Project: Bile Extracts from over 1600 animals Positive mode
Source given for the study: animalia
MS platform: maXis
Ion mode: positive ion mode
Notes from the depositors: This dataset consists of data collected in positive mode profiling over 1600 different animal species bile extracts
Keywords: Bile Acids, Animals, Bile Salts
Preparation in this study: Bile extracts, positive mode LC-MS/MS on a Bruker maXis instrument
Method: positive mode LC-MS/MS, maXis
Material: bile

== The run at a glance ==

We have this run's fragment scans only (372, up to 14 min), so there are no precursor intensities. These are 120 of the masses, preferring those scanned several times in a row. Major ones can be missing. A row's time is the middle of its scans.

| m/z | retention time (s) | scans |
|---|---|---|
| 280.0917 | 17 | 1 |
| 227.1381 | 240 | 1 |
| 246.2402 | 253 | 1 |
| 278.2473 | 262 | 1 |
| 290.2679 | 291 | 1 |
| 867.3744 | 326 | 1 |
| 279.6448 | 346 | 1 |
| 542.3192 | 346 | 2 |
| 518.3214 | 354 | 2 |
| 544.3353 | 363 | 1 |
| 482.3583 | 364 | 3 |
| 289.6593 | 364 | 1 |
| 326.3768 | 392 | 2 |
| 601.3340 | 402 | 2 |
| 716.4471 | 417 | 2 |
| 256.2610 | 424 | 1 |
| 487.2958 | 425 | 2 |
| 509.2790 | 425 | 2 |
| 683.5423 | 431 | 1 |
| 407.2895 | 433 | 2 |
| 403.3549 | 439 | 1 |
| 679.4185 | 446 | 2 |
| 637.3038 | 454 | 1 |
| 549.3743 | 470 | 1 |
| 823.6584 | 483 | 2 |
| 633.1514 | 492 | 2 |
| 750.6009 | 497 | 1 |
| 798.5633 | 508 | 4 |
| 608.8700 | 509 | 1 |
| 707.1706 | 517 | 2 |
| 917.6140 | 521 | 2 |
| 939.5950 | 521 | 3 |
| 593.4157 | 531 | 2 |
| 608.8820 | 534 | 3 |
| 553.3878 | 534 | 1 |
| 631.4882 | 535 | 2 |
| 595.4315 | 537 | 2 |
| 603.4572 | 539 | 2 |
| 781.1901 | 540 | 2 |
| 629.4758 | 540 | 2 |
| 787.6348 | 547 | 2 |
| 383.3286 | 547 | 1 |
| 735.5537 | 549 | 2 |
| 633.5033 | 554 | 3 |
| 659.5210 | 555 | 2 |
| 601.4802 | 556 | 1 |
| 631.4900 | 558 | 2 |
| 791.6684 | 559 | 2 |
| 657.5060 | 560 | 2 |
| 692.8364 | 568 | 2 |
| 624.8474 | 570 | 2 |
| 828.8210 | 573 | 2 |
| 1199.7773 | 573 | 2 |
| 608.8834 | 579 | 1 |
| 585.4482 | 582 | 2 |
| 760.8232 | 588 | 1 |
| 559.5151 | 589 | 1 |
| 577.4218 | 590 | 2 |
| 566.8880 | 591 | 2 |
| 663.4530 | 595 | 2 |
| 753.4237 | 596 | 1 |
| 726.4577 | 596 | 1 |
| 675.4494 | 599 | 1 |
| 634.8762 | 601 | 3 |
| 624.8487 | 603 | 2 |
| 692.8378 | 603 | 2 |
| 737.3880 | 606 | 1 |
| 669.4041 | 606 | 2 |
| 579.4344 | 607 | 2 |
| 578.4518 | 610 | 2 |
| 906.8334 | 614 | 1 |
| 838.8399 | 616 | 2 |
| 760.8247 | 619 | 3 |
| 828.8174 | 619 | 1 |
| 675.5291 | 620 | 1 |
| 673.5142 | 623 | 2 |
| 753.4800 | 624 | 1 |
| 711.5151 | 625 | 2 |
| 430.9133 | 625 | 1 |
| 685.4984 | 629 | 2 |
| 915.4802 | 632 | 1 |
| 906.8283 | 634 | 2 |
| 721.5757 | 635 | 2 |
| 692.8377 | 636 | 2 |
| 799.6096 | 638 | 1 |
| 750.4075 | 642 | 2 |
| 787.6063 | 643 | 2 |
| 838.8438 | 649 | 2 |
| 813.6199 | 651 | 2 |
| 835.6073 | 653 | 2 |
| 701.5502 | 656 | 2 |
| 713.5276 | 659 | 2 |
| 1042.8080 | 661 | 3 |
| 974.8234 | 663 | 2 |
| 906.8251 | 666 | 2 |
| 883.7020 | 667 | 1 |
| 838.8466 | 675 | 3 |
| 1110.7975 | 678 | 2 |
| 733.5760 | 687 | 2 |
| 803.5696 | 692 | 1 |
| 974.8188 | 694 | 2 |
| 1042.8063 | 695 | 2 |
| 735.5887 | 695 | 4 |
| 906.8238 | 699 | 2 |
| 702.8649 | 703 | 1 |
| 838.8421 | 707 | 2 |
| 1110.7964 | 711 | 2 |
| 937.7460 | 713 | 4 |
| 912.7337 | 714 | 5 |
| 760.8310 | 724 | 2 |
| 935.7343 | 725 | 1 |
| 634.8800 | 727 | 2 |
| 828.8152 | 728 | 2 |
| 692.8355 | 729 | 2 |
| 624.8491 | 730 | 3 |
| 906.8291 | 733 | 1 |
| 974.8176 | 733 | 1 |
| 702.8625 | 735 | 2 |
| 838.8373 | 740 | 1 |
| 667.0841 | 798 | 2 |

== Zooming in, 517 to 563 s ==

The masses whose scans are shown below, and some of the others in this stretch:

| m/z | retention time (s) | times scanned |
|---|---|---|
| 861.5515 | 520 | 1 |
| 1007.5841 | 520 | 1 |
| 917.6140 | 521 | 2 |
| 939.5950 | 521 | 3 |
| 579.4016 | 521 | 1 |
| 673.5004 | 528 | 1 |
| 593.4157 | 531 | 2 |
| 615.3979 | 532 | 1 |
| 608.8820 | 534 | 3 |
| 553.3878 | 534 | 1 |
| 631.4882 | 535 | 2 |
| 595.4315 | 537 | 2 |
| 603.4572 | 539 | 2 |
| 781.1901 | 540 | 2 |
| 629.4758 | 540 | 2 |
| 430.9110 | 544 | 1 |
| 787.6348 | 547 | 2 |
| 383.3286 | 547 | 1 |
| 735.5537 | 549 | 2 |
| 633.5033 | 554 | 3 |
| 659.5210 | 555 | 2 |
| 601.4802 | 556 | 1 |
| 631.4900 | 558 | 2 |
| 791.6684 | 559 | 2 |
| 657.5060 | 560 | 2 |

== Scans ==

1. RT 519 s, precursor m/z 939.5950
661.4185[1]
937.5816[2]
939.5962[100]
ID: Tentative composition C51H88O13P+. A better scan would help confirm this.

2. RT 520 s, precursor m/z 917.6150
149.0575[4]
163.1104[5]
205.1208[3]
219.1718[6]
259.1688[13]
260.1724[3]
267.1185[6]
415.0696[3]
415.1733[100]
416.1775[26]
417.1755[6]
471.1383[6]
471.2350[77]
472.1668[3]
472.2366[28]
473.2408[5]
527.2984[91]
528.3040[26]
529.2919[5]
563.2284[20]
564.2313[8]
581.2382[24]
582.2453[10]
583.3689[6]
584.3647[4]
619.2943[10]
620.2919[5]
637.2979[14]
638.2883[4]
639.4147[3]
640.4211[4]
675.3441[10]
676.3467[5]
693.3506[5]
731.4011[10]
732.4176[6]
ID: Tentatively CC(C)(C)c1cc(CCC(=O)OCC(CO)(COC(=O)CCc2cc(C(C)(C)C)c(O)c(C(C)(C)C)c2)COC(=O)CCc2cc(C(C)(C)C)c(O)c(C(C)(C)C)c2)cc(C(C)(C)C)c1O (C56H84O10, [M+H]+). A better scan would help confirm this. (p = 0.68).
Peaks: 163.1104 = C11H15O+; 259.1688 = C17H23O2+; 267.1185 = C21H15+; 415.1733 = C23H27O7+; 527.2984 = C31H43O7+; 529.2919 = C34H41O5+; 563.2284 = C32H35O9+; 581.2382 = C32H37O10+; 619.2943 = C36H43O9+; 637.2979 = C36H45O10+
Candidates for C56H84O10 [M+H]+, with the chance of each: CC(C)(C)c1cc(CCC(=O)OCC(CO)(COC(=O)CCc2cc(C(C)(C)C)c(O)c(C(C)(C)C)c2)COC(=O)CCc2cc(C(C)(C)C)c(O)c(C(C)(C)C)c2)cc(C(C)(C)C)c1O (68%); other (32%)

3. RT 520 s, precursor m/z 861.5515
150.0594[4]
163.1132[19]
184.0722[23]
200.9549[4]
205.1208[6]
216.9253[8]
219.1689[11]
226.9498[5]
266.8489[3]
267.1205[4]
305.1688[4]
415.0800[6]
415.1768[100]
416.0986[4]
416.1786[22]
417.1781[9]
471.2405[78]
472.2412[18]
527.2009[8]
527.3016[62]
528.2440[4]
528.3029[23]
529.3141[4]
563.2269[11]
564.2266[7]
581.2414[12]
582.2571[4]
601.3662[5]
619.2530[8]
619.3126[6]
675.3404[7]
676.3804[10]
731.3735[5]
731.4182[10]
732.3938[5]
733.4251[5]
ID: Tentative composition C46H83KN2O8P+. Another ion of the same compound would help confirm this. (p = 0.67).
Peaks: 205.1208 = C13H17O2+; 219.1689 = C10H23N2O3+; 563.2269 = C26H41KN2O7P+; 581.2414 = C26H43KN2O8P+; 582.2571 = C27H46KNO8P+; 619.3126 = C32H53KO7P+; 675.3404 = C35H57KO8P+ (loss of C11H26N2); 731.4182 = C38H65KN2O7P+ (loss of C8H18O); 732.3938 = C38H64KNO8P+ (loss of C8H19N)

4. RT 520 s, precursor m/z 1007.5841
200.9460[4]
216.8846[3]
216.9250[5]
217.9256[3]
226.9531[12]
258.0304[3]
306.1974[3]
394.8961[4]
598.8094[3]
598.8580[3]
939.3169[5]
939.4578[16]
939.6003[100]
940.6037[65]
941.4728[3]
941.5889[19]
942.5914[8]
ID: Tentative composition C52H89NaO15P+. Another ion of the same compound would help confirm this.

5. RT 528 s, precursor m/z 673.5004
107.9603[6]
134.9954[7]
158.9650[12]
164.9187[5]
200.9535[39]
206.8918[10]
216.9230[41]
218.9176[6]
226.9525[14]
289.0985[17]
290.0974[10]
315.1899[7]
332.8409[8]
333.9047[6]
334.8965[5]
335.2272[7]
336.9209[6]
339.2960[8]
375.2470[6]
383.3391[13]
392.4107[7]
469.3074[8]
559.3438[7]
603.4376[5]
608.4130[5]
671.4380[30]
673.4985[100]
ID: Tentative composition C39H70NaO7+. Another ion of the same compound would help confirm this.

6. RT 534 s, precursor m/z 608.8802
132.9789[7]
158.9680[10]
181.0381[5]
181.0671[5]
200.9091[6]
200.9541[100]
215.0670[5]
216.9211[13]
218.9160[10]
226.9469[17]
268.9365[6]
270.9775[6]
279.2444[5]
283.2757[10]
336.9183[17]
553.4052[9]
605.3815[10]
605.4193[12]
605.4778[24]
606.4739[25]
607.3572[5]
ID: Reads as inorganic or metal-containing ion. A better scan would help confirm this. (p = 0.78)

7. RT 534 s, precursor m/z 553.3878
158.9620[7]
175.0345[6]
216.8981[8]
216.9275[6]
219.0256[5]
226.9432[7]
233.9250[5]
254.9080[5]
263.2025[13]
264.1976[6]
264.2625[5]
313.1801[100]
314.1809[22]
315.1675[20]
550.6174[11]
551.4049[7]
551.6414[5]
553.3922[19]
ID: Tentative composition C30H58NaO5S+. (p = 0.71).
Candidates for C30H58O5S [M+Na]+, with the chance of each: Didodecyl 3,3'-sulphinylbispropionate, CCCCCCCCCCCCOC(=O)CC[S+]([O-])CCC(=O)OCCCCCCCCCCCC (37%); other (63%)

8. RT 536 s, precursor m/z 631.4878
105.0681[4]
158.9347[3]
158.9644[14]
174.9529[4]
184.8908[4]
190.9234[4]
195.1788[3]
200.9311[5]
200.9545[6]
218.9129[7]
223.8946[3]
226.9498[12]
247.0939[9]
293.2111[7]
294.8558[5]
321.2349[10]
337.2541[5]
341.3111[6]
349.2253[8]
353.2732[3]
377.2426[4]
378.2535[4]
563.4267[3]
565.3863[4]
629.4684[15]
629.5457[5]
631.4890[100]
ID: Ion formula C37H68NaO6+; adduct and structure open. A better scan would help confirm this.

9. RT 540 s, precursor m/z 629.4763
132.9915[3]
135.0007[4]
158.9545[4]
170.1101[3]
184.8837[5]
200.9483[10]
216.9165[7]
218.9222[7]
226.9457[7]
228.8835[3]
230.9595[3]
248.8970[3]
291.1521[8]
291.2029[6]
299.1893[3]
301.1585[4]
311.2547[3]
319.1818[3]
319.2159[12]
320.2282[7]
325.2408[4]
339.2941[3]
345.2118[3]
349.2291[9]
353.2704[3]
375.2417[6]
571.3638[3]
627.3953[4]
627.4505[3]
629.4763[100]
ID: Tentative composition C37H66NaO6+. A better scan would help confirm this.

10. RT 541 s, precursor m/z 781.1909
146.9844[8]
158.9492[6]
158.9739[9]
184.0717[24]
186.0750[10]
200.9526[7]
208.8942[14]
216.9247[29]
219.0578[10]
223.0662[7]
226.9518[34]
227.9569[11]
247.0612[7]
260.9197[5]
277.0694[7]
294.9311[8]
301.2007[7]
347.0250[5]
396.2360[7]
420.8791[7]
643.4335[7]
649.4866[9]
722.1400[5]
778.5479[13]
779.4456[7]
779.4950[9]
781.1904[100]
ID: Reads as siloxane background ion. A better scan would help confirm this. (p = 0.93)

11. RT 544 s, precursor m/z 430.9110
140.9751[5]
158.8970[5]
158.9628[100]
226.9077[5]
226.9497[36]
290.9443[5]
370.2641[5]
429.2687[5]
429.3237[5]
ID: Reads as salt cluster ion. (p = 0.80)

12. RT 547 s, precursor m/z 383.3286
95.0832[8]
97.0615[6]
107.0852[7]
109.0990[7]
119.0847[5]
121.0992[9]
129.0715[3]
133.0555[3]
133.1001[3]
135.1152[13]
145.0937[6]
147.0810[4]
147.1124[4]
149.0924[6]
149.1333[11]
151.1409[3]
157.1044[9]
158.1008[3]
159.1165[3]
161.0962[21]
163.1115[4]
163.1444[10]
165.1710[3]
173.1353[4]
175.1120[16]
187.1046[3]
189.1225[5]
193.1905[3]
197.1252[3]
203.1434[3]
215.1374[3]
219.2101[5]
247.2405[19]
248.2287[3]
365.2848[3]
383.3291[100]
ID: Tentatively CC(C)CCCC(C)C1CCC2C3=CC=C4CC(=O)CCC4(C)C3CCC21C (C27H42O, [M+H]+).

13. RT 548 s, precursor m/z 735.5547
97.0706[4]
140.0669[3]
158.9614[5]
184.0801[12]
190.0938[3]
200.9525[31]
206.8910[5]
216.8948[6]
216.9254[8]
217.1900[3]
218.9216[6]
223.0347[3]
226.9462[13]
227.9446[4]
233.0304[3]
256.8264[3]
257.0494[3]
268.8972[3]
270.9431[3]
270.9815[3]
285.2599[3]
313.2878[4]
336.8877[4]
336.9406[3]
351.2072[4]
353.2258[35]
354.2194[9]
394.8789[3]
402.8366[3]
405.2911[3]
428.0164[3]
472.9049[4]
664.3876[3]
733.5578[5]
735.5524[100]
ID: Tentative composition C45H76NaO6+. Another ion of the same compound would help confirm this.

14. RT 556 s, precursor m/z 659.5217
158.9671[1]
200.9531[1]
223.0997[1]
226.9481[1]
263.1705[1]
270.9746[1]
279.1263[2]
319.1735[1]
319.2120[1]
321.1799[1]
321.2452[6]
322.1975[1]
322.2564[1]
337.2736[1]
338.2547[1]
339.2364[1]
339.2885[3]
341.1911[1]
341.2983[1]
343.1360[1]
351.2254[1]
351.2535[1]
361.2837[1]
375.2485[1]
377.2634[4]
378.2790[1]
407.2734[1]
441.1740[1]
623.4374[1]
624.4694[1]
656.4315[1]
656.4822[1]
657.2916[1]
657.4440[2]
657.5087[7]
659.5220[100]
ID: Ion formula C39H72NaO6+; adduct and structure open. A better scan would help confirm this.

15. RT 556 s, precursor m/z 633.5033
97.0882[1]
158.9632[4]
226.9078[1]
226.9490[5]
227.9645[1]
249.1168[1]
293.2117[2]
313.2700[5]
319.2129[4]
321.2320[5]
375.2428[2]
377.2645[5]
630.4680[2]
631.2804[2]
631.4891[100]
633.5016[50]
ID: Tentative composition C39H69O6+. A better scan would help confirm this.

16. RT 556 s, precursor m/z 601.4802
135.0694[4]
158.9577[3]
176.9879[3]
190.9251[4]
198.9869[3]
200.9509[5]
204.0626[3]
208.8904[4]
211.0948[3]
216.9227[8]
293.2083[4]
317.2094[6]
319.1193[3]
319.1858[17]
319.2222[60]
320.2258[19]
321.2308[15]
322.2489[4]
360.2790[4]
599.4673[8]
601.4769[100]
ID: Tentative composition C38H65O5+. A better scan would help confirm this.

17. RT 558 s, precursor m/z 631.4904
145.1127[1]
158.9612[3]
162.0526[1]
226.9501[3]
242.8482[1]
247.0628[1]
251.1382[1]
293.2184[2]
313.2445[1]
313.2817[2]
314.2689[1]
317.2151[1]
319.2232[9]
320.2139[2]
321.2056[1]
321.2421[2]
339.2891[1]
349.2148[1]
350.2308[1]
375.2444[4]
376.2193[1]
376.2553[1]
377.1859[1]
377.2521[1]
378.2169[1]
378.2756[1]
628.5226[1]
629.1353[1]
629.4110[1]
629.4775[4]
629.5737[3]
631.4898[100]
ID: Tentative composition C37H68NaO6+. A better scan would help confirm this.

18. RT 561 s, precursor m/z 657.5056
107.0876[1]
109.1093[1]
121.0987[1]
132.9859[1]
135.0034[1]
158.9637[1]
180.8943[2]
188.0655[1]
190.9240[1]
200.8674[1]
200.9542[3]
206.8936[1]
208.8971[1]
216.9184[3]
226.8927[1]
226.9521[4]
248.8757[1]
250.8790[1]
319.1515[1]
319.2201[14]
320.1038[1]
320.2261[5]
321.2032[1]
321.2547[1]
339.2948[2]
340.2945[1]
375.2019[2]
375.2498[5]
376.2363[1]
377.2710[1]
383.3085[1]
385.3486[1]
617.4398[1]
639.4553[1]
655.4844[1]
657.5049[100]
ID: Tentative composition C39H70NaO6+.

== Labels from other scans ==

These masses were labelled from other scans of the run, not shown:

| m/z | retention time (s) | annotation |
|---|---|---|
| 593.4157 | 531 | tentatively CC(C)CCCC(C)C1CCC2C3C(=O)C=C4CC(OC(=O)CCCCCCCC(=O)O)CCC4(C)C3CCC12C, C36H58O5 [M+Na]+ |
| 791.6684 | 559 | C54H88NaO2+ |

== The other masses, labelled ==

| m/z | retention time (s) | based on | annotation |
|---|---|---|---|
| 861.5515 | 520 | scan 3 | tentatively C46H83KN2O8P+ |
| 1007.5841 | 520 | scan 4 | tentatively C52H89NaO15P+ |
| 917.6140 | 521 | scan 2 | tentatively CC(C)(C)c1cc(CCC(=O)OCC(CO)(COC(=O)CCc2cc(C(C)(C)C)c(O)c(C(C)(C)C)c2)COC(=O)CCc2cc(C(C)(C)C)c(O)c(C(C)(C)C)c2)cc(C(C)(C)C)c1O, C56H84O10 [M+H]+, usually a lab contaminant |
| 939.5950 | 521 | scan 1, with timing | tentatively C51H88O13P+, though it may just be [M+Na]+ of the molecule that gives 917.6140 (C56H84O10), usually a lab contaminant |
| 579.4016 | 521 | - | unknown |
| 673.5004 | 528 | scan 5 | tentatively C39H70NaO7+ |
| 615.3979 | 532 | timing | probably [M+2Na-H]+ of the molecule that gives 593.4157 (C36H58O5) |
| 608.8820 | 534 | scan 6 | probably an inorganic or metal-containing ion |
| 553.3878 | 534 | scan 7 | tentatively C30H58NaO5S+ |
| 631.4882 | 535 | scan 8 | probably C37H68NaO6+ |
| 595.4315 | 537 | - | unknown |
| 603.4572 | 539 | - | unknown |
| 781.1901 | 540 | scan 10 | probably a siloxane background ion |
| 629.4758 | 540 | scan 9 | tentatively C37H66NaO6+ |
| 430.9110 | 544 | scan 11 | probably a salt cluster ion |
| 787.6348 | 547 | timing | probably [2M+Na]+ of the molecule that gives 383.3286 (C27H42O) |
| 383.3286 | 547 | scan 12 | tentatively CC(C)CCCC(C)C1CCC2C3=CC=C4CC(=O)CCC4(C)C3CCC21C, C27H42O [M+H]+ |
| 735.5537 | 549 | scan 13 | tentatively C45H76NaO6+ |
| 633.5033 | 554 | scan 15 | tentatively C39H69O6+ |
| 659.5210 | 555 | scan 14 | probably C39H72NaO6+ |
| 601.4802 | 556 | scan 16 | tentatively C38H65O5+ |
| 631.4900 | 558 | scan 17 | tentatively C37H68NaO6+ |
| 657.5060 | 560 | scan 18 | tentatively C39H70NaO6+ |

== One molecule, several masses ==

- At 531 s, 2 masses probably come from one molecule, tentatively CC(C)CCCC(C)C1CCC2C3C(=O)C=C4CC(OC(=O)CCCCCCCC(=O)O)CCC4(C)C3CCC12C (C36H58O5): 593.4157 [M+Na]+ and 615.3979 [M+2Na-H]+.
- At 547 s, 2 masses probably come from one molecule, tentatively CC(C)CCCC(C)C1CCC2C3=CC=C4CC(=O)CCC4(C)C3CCC21C (C27H42O): 383.3286 [M+H]+ and 787.6348 [2M+Na]+.